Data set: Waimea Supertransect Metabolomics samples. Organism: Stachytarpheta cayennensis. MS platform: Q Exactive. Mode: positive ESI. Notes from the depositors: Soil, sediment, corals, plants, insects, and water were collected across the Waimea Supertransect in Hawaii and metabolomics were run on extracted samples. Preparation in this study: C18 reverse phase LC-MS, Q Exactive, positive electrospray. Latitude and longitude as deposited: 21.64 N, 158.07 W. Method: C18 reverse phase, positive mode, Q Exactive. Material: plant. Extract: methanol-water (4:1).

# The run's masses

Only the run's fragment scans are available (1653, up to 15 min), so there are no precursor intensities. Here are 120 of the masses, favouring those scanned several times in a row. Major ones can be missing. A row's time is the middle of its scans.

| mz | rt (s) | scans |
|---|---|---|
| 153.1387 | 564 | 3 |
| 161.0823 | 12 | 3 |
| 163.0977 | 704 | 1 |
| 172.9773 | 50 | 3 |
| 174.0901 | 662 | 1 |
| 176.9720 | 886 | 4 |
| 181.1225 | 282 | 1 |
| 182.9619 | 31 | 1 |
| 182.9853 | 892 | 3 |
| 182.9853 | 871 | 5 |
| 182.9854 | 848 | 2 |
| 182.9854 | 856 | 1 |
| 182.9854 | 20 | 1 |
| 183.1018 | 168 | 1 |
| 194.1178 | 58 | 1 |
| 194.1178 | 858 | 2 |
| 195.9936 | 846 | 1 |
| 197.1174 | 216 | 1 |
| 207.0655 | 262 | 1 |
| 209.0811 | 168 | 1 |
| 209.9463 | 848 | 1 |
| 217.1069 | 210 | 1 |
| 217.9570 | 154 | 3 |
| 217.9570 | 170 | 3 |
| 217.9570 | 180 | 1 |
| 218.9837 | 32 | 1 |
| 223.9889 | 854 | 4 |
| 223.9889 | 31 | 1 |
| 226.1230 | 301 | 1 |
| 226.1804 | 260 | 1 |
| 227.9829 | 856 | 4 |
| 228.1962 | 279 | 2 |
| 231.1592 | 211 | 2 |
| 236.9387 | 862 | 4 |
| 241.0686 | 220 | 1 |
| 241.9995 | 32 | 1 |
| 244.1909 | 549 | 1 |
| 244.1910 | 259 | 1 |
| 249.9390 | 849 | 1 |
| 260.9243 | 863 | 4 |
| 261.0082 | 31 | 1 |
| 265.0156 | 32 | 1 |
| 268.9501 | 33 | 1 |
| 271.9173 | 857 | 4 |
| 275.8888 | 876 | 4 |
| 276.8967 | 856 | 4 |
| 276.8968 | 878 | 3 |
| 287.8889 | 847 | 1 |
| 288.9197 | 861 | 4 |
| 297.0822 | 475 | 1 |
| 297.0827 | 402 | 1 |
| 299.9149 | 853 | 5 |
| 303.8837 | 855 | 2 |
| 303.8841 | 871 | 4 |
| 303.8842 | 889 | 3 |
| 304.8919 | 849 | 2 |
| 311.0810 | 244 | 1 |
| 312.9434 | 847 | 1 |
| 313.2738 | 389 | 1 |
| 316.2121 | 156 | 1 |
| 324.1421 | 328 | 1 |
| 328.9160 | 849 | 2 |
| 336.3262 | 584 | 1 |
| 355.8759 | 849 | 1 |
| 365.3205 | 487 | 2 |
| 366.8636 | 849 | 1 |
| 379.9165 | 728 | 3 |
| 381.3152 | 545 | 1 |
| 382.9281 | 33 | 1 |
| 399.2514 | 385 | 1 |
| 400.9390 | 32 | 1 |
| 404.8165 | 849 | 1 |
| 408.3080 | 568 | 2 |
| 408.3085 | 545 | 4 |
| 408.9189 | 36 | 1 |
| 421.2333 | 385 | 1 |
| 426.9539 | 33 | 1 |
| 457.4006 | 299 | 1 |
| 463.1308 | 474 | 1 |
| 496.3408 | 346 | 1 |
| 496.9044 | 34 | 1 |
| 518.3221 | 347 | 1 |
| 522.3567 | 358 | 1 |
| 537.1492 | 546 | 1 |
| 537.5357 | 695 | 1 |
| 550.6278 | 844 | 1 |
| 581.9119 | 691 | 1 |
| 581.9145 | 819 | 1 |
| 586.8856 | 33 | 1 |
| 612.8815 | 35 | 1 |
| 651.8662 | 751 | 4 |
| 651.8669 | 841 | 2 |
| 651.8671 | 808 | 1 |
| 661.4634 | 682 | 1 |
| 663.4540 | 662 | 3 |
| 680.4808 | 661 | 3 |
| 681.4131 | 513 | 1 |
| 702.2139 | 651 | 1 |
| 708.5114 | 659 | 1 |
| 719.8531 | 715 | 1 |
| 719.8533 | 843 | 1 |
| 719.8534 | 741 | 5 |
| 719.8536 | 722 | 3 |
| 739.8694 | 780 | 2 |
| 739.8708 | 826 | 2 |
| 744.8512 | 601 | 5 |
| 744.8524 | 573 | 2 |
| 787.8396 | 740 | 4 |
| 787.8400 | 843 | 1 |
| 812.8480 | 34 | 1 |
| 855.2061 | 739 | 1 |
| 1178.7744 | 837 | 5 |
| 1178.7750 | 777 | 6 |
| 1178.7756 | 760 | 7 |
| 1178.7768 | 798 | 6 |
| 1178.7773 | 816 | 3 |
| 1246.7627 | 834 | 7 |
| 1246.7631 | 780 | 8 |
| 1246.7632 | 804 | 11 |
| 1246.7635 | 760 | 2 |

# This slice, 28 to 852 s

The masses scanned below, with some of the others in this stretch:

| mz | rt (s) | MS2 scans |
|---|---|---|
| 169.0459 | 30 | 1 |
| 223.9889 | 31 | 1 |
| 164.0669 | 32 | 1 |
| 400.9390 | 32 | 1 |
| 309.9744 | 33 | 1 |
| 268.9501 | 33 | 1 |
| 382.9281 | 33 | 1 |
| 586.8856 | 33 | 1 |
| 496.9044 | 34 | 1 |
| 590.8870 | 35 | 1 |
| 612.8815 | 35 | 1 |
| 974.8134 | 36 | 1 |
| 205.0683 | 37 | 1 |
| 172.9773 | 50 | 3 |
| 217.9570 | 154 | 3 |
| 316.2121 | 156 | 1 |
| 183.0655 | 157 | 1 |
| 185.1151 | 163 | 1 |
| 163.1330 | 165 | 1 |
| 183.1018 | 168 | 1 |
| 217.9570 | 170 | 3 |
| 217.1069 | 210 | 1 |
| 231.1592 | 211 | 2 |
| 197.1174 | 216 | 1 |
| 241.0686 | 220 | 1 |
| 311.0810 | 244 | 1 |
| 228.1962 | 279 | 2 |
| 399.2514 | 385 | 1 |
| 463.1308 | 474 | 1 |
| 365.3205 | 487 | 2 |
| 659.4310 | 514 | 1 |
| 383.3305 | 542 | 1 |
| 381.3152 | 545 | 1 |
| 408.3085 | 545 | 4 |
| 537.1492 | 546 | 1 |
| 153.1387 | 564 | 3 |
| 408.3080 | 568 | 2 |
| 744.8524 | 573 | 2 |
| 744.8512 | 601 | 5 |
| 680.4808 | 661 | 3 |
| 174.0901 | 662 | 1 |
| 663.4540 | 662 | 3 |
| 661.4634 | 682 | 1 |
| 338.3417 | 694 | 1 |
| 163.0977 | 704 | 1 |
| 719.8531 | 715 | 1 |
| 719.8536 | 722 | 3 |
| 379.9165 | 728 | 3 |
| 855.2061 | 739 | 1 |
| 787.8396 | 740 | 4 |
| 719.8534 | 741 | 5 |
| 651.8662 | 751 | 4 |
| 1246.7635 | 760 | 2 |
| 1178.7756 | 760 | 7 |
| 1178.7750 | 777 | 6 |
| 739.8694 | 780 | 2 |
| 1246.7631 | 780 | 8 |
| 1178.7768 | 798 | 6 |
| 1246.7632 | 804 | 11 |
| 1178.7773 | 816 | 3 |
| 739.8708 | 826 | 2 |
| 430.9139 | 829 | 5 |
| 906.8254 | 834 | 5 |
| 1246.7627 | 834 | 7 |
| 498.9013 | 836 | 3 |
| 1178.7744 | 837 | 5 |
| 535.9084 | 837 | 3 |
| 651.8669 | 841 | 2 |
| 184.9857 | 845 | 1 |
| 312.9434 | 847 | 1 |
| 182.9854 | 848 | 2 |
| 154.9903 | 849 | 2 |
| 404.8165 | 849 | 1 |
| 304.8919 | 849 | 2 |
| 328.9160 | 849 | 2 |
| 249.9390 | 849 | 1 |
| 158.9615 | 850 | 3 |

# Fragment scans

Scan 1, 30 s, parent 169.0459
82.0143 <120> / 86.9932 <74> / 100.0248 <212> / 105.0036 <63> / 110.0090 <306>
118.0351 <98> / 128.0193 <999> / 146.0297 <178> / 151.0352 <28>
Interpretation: Likely magnesium adduct ion: MgC5H9N2O3+. (p = 0.93)

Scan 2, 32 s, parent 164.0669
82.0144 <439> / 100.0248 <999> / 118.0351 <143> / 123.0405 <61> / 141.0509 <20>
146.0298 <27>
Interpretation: Likely magnesium adduct ion: MgC6H10N3O+. (p = 0.56)

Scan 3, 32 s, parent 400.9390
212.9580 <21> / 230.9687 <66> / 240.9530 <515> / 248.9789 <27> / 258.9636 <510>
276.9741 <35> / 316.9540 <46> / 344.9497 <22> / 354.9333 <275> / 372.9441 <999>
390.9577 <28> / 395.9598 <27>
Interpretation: Reads as inorganic or metal-containing ion. (p = 0.80)

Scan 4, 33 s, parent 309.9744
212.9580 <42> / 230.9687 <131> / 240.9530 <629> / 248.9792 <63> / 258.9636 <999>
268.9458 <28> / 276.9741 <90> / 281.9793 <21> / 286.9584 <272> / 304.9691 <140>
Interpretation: Reads as inorganic or metal-containing ion. (p = 0.80)

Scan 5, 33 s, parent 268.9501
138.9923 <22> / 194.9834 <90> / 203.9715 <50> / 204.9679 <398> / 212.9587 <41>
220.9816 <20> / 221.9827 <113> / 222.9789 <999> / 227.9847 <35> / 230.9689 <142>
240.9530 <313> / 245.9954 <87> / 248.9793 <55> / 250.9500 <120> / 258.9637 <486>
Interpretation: Reads as inorganic or metal-containing ion. (p = 0.80)

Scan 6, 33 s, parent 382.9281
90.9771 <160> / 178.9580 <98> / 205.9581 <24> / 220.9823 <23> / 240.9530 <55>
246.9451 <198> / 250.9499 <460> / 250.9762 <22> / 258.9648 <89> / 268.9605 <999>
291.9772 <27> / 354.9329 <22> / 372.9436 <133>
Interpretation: Reads as inorganic or metal-containing ion. (p = 0.80)

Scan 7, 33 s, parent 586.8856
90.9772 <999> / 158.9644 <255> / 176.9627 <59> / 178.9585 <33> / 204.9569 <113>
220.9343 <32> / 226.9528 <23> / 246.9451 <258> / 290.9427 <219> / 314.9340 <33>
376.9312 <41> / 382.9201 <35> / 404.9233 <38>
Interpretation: Reads as inorganic or metal-containing ion. (p = 0.80)

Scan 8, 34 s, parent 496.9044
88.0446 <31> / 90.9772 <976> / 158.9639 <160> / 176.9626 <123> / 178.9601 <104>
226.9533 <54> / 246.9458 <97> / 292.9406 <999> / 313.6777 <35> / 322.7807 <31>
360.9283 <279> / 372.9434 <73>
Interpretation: Reads as inorganic or metal-containing ion. (p = 0.80)

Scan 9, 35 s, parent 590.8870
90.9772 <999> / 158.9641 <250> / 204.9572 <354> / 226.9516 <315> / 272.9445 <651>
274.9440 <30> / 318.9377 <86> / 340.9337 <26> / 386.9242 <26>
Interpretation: Reads as inorganic or metal-containing ion. (p = 0.80)

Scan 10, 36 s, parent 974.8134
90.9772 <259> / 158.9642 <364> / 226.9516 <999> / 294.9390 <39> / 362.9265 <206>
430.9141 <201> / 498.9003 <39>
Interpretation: Reads as salt cluster ion. (p = 0.88)

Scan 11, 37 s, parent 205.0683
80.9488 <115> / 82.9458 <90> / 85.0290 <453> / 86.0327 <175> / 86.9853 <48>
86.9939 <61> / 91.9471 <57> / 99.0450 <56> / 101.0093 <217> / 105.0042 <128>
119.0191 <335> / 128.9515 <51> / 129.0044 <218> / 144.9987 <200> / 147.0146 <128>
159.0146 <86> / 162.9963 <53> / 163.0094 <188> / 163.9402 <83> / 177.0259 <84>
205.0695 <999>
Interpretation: Tentative composition C6H14NaO6+. This scan alone may not settle the call.

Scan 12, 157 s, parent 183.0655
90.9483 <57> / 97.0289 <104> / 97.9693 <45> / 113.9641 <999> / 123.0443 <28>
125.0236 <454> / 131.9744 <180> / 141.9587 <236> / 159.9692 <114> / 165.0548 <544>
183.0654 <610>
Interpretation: Losses from the precursor: H2O to 165.0548. Likely formula C9H10O4 ([M+H]+, ion C9H11O4+).

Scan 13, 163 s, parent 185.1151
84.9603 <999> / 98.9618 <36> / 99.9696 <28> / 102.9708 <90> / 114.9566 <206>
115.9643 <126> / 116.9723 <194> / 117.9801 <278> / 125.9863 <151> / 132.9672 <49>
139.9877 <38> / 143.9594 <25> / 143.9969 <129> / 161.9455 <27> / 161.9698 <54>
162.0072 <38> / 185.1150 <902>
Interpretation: The ion is C8H18NaO3+. This ion alone may not settle the call. Much of the strong signal is not assigned to this ion.

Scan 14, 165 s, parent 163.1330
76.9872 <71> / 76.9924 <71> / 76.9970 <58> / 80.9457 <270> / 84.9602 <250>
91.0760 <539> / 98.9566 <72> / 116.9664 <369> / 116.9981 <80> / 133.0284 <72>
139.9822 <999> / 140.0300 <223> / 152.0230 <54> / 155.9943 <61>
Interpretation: Likely formula C8H18O3 ([M+H]+, ion C8H19O3+). Much of the strong signal is not assigned to this ion.

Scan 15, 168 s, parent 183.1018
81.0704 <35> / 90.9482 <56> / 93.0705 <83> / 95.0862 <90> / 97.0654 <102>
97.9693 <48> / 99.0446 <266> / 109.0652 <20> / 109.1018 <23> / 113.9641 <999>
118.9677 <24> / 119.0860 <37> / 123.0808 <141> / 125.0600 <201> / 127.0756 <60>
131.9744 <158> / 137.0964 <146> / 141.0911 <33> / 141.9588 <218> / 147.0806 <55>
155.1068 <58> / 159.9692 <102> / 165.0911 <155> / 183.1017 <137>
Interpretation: Losses from the precursor: H2O to 165.0911, CH2O2 to 137.0964, C2H4O2 to 123.0808. Likely formula C10H14O3 ([M+H]+, ion C10H15O3+). Much of the strong signal is not assigned to this ion.

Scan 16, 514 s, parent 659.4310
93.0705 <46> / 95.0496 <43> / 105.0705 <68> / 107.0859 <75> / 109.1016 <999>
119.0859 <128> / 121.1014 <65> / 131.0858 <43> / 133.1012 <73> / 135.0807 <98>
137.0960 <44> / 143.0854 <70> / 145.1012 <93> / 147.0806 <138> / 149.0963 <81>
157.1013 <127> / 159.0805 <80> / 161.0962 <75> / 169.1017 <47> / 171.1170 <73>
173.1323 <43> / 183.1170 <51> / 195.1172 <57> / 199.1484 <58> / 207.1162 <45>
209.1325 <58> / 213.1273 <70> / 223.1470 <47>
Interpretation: [M+H]+, C42H58O6, CC(=O)OC1CC(C)(C)C(=C=CC(C)=CC=CC(C)=CC=CC=C(C)C=CC=C(C)C(=O)CC23OC2(C)CC(O)CC3(C)C)C(C)(O)C1, Fucoxanthin [level 2]

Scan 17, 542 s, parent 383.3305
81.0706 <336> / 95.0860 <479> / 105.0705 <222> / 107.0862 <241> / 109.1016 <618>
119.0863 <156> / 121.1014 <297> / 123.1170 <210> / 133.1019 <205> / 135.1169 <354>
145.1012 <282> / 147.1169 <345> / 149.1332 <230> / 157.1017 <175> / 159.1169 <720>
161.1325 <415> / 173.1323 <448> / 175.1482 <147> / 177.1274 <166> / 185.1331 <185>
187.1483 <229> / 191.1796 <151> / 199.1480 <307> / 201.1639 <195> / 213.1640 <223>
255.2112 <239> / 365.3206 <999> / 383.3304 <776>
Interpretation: The ion is C27H43O+. (p = 1.00) Likely class: Steroids and steroid derivatives.

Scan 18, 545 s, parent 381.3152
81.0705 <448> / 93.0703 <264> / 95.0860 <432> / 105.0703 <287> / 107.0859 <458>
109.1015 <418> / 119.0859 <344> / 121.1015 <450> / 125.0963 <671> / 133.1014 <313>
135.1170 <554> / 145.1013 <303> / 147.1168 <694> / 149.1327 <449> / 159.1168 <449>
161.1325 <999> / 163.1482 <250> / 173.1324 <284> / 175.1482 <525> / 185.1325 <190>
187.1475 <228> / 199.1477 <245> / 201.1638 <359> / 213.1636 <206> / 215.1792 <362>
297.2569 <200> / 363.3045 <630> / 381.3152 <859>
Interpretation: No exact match. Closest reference: 24-oxocholesterol (LMST01010133), CC(C)C(=O)CCC(C)C1CCC2C3CC=C4CC(O)CCC4(C)C3CCC12C ([M+H-H2O]+ 383.3308), shifted by -2.0157 (-H2). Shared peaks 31, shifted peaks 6. That gives C27H41O+. The formula is firmer than the structure.

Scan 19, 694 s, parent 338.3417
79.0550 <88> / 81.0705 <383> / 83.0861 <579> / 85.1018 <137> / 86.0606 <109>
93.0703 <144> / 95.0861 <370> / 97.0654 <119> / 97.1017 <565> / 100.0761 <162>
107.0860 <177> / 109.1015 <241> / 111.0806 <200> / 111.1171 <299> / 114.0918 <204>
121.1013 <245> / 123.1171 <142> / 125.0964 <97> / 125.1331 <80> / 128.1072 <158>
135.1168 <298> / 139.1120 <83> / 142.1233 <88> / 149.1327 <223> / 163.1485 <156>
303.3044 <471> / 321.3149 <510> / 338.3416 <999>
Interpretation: Likely formula C22H43NO ([M+H]+, ion C22H44NO+). (p = 0.96)

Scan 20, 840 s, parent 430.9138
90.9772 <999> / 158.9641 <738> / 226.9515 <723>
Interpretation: Reads as salt cluster ion. (p = 0.80)

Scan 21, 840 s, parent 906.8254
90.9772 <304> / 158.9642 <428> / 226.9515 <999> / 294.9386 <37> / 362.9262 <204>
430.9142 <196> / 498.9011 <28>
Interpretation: Reads as salt cluster ion. This scan alone may not settle the call. (p = 0.88)

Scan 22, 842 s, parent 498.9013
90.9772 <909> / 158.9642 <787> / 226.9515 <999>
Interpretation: Reads as salt cluster ion. (p = 0.96)

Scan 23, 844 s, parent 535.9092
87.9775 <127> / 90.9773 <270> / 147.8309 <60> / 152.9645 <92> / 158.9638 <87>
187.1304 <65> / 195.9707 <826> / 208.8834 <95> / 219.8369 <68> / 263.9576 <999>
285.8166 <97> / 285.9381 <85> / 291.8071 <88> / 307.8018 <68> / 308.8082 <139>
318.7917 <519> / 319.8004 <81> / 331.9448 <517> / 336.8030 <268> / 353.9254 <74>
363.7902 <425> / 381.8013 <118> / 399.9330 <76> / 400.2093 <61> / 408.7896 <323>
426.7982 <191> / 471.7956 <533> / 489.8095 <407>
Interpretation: Reads as inorganic or metal-containing ion. (p = 0.80)

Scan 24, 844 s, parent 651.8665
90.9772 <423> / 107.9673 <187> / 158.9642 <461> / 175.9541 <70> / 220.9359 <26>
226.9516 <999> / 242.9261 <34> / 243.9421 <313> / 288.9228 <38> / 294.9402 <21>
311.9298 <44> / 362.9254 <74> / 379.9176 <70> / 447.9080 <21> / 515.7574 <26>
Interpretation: Reads as inorganic or metal-containing ion. (p = 0.80)

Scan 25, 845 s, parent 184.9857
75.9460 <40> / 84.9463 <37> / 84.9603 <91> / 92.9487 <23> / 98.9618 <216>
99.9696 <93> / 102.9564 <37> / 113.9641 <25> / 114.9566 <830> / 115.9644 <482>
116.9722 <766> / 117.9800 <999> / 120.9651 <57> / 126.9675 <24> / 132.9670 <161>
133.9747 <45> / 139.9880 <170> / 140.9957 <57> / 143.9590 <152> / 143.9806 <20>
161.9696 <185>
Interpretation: Reads as inorganic or metal-containing ion. (p = 0.80)

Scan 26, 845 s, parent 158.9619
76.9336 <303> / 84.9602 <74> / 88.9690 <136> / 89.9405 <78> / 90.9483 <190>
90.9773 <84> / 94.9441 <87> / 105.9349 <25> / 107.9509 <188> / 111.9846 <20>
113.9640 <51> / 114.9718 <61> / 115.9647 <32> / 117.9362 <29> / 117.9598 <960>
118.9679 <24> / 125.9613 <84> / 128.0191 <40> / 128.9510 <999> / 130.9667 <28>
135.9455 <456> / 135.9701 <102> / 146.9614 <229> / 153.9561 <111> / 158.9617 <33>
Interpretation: Reads as salt cluster ion. (p = 0.80)

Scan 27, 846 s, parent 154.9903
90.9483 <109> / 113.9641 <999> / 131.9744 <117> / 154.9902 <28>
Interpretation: Reads as inorganic or metal-containing ion. (p = 0.65)

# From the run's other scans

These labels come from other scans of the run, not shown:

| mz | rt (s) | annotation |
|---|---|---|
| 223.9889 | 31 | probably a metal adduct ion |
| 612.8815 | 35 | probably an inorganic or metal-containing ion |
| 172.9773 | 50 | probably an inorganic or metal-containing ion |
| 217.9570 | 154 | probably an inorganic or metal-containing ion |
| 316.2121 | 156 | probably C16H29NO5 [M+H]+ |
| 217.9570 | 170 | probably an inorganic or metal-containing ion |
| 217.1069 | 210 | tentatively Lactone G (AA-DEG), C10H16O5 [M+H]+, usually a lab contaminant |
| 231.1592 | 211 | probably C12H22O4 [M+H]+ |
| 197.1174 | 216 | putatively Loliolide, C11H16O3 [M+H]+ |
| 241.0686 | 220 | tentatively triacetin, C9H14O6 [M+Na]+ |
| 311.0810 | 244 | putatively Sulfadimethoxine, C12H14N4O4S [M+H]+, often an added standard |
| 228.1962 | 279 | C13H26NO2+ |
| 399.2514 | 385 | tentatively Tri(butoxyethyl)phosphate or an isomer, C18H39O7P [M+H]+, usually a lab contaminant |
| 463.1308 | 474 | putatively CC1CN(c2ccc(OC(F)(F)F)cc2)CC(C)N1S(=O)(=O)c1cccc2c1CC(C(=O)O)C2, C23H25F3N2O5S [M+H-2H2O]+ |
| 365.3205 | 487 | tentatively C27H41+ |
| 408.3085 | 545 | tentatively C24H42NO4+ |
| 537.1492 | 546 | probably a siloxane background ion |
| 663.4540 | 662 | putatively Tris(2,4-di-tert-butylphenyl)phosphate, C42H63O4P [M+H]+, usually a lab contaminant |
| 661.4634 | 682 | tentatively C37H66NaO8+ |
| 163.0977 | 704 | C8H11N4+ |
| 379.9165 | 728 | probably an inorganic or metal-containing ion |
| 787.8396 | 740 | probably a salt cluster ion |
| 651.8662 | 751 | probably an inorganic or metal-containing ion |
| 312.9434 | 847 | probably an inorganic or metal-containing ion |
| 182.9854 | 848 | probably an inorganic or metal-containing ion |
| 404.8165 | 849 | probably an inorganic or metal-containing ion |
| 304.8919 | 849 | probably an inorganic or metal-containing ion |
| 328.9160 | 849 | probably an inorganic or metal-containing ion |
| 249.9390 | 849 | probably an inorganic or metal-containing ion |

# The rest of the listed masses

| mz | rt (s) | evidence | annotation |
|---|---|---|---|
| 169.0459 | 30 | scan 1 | probably a magnesium adduct ion |
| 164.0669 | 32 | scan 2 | probably a magnesium adduct ion |
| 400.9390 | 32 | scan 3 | probably an inorganic or metal-containing ion |
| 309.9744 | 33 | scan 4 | probably an inorganic or metal-containing ion |
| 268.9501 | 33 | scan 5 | probably an inorganic or metal-containing ion |
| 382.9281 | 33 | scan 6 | probably an inorganic or metal-containing ion |
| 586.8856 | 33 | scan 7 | probably an inorganic or metal-containing ion |
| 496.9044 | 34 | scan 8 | probably an inorganic or metal-containing ion |
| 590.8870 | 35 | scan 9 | probably an inorganic or metal-containing ion |
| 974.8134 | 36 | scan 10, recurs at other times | probably a salt cluster ion (perhaps background, or a peak's tail) |
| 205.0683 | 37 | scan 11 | tentatively C6H14NaO6+ |
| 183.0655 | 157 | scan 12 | probably C9H10O4 [M+H]+ |
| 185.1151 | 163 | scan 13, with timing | probably [M+Na]+ of the molecule that gives 163.1330 (C8H18O3) |
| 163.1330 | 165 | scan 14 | probably C8H18O3 [M+H]+ (the spectrum may be mixed) |
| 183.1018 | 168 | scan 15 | probably C10H14O3 [M+H]+ (the spectrum may be mixed) |
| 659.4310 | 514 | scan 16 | putatively Fucoxanthin, C42H58O6 [M+H]+ |
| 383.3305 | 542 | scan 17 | C27H43O+ |
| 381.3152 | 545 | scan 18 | C27H41O+ |
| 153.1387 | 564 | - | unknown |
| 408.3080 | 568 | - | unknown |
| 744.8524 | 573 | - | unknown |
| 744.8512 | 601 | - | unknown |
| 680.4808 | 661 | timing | probably [M+NH4]+ of the molecule that gives 663.4540 (putatively Tris(2,4-di-tert-butylphenyl)phosphate), usually a lab contaminant |
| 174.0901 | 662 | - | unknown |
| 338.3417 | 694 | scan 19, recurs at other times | probably C22H43NO [M+H]+ (perhaps background, or a peak's tail) |
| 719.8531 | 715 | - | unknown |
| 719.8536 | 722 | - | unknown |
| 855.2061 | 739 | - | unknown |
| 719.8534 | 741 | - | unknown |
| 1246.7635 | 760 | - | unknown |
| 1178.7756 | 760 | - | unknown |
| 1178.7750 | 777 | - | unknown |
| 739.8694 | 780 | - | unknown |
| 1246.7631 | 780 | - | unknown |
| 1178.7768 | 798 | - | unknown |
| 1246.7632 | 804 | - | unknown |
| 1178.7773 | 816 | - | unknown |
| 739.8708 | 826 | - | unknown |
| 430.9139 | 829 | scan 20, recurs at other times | probably a salt cluster ion (perhaps background, or a peak's tail) |
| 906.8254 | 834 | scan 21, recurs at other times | probably a salt cluster ion (perhaps background, or a peak's tail) |
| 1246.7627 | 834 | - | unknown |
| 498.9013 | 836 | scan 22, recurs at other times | probably a salt cluster ion (perhaps background, or a peak's tail) |
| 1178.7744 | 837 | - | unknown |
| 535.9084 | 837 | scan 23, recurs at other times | probably an inorganic or metal-containing ion (perhaps background, or a peak's tail) |
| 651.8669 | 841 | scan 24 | probably an inorganic or metal-containing ion |
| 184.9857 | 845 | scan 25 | probably an inorganic or metal-containing ion |
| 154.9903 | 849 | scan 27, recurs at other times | probably an inorganic or metal-containing ion (perhaps background, or a peak's tail) |
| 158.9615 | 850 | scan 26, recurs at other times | probably a salt cluster ion (perhaps background, or a peak's tail) |

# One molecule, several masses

- At 165 s, 2 masses probably come from one molecule, C8H18O3: 163.1330 [M+H]+ and 185.1151 [M+Na]+.
- At 662 s, 2 masses probably come from one molecule, putatively Tris(2,4-di-tert-butylphenyl)phosphate (C42H63O4P), usually a lab contaminant: 663.4540 [M+H]+ and 680.4808 [M+NH4]+.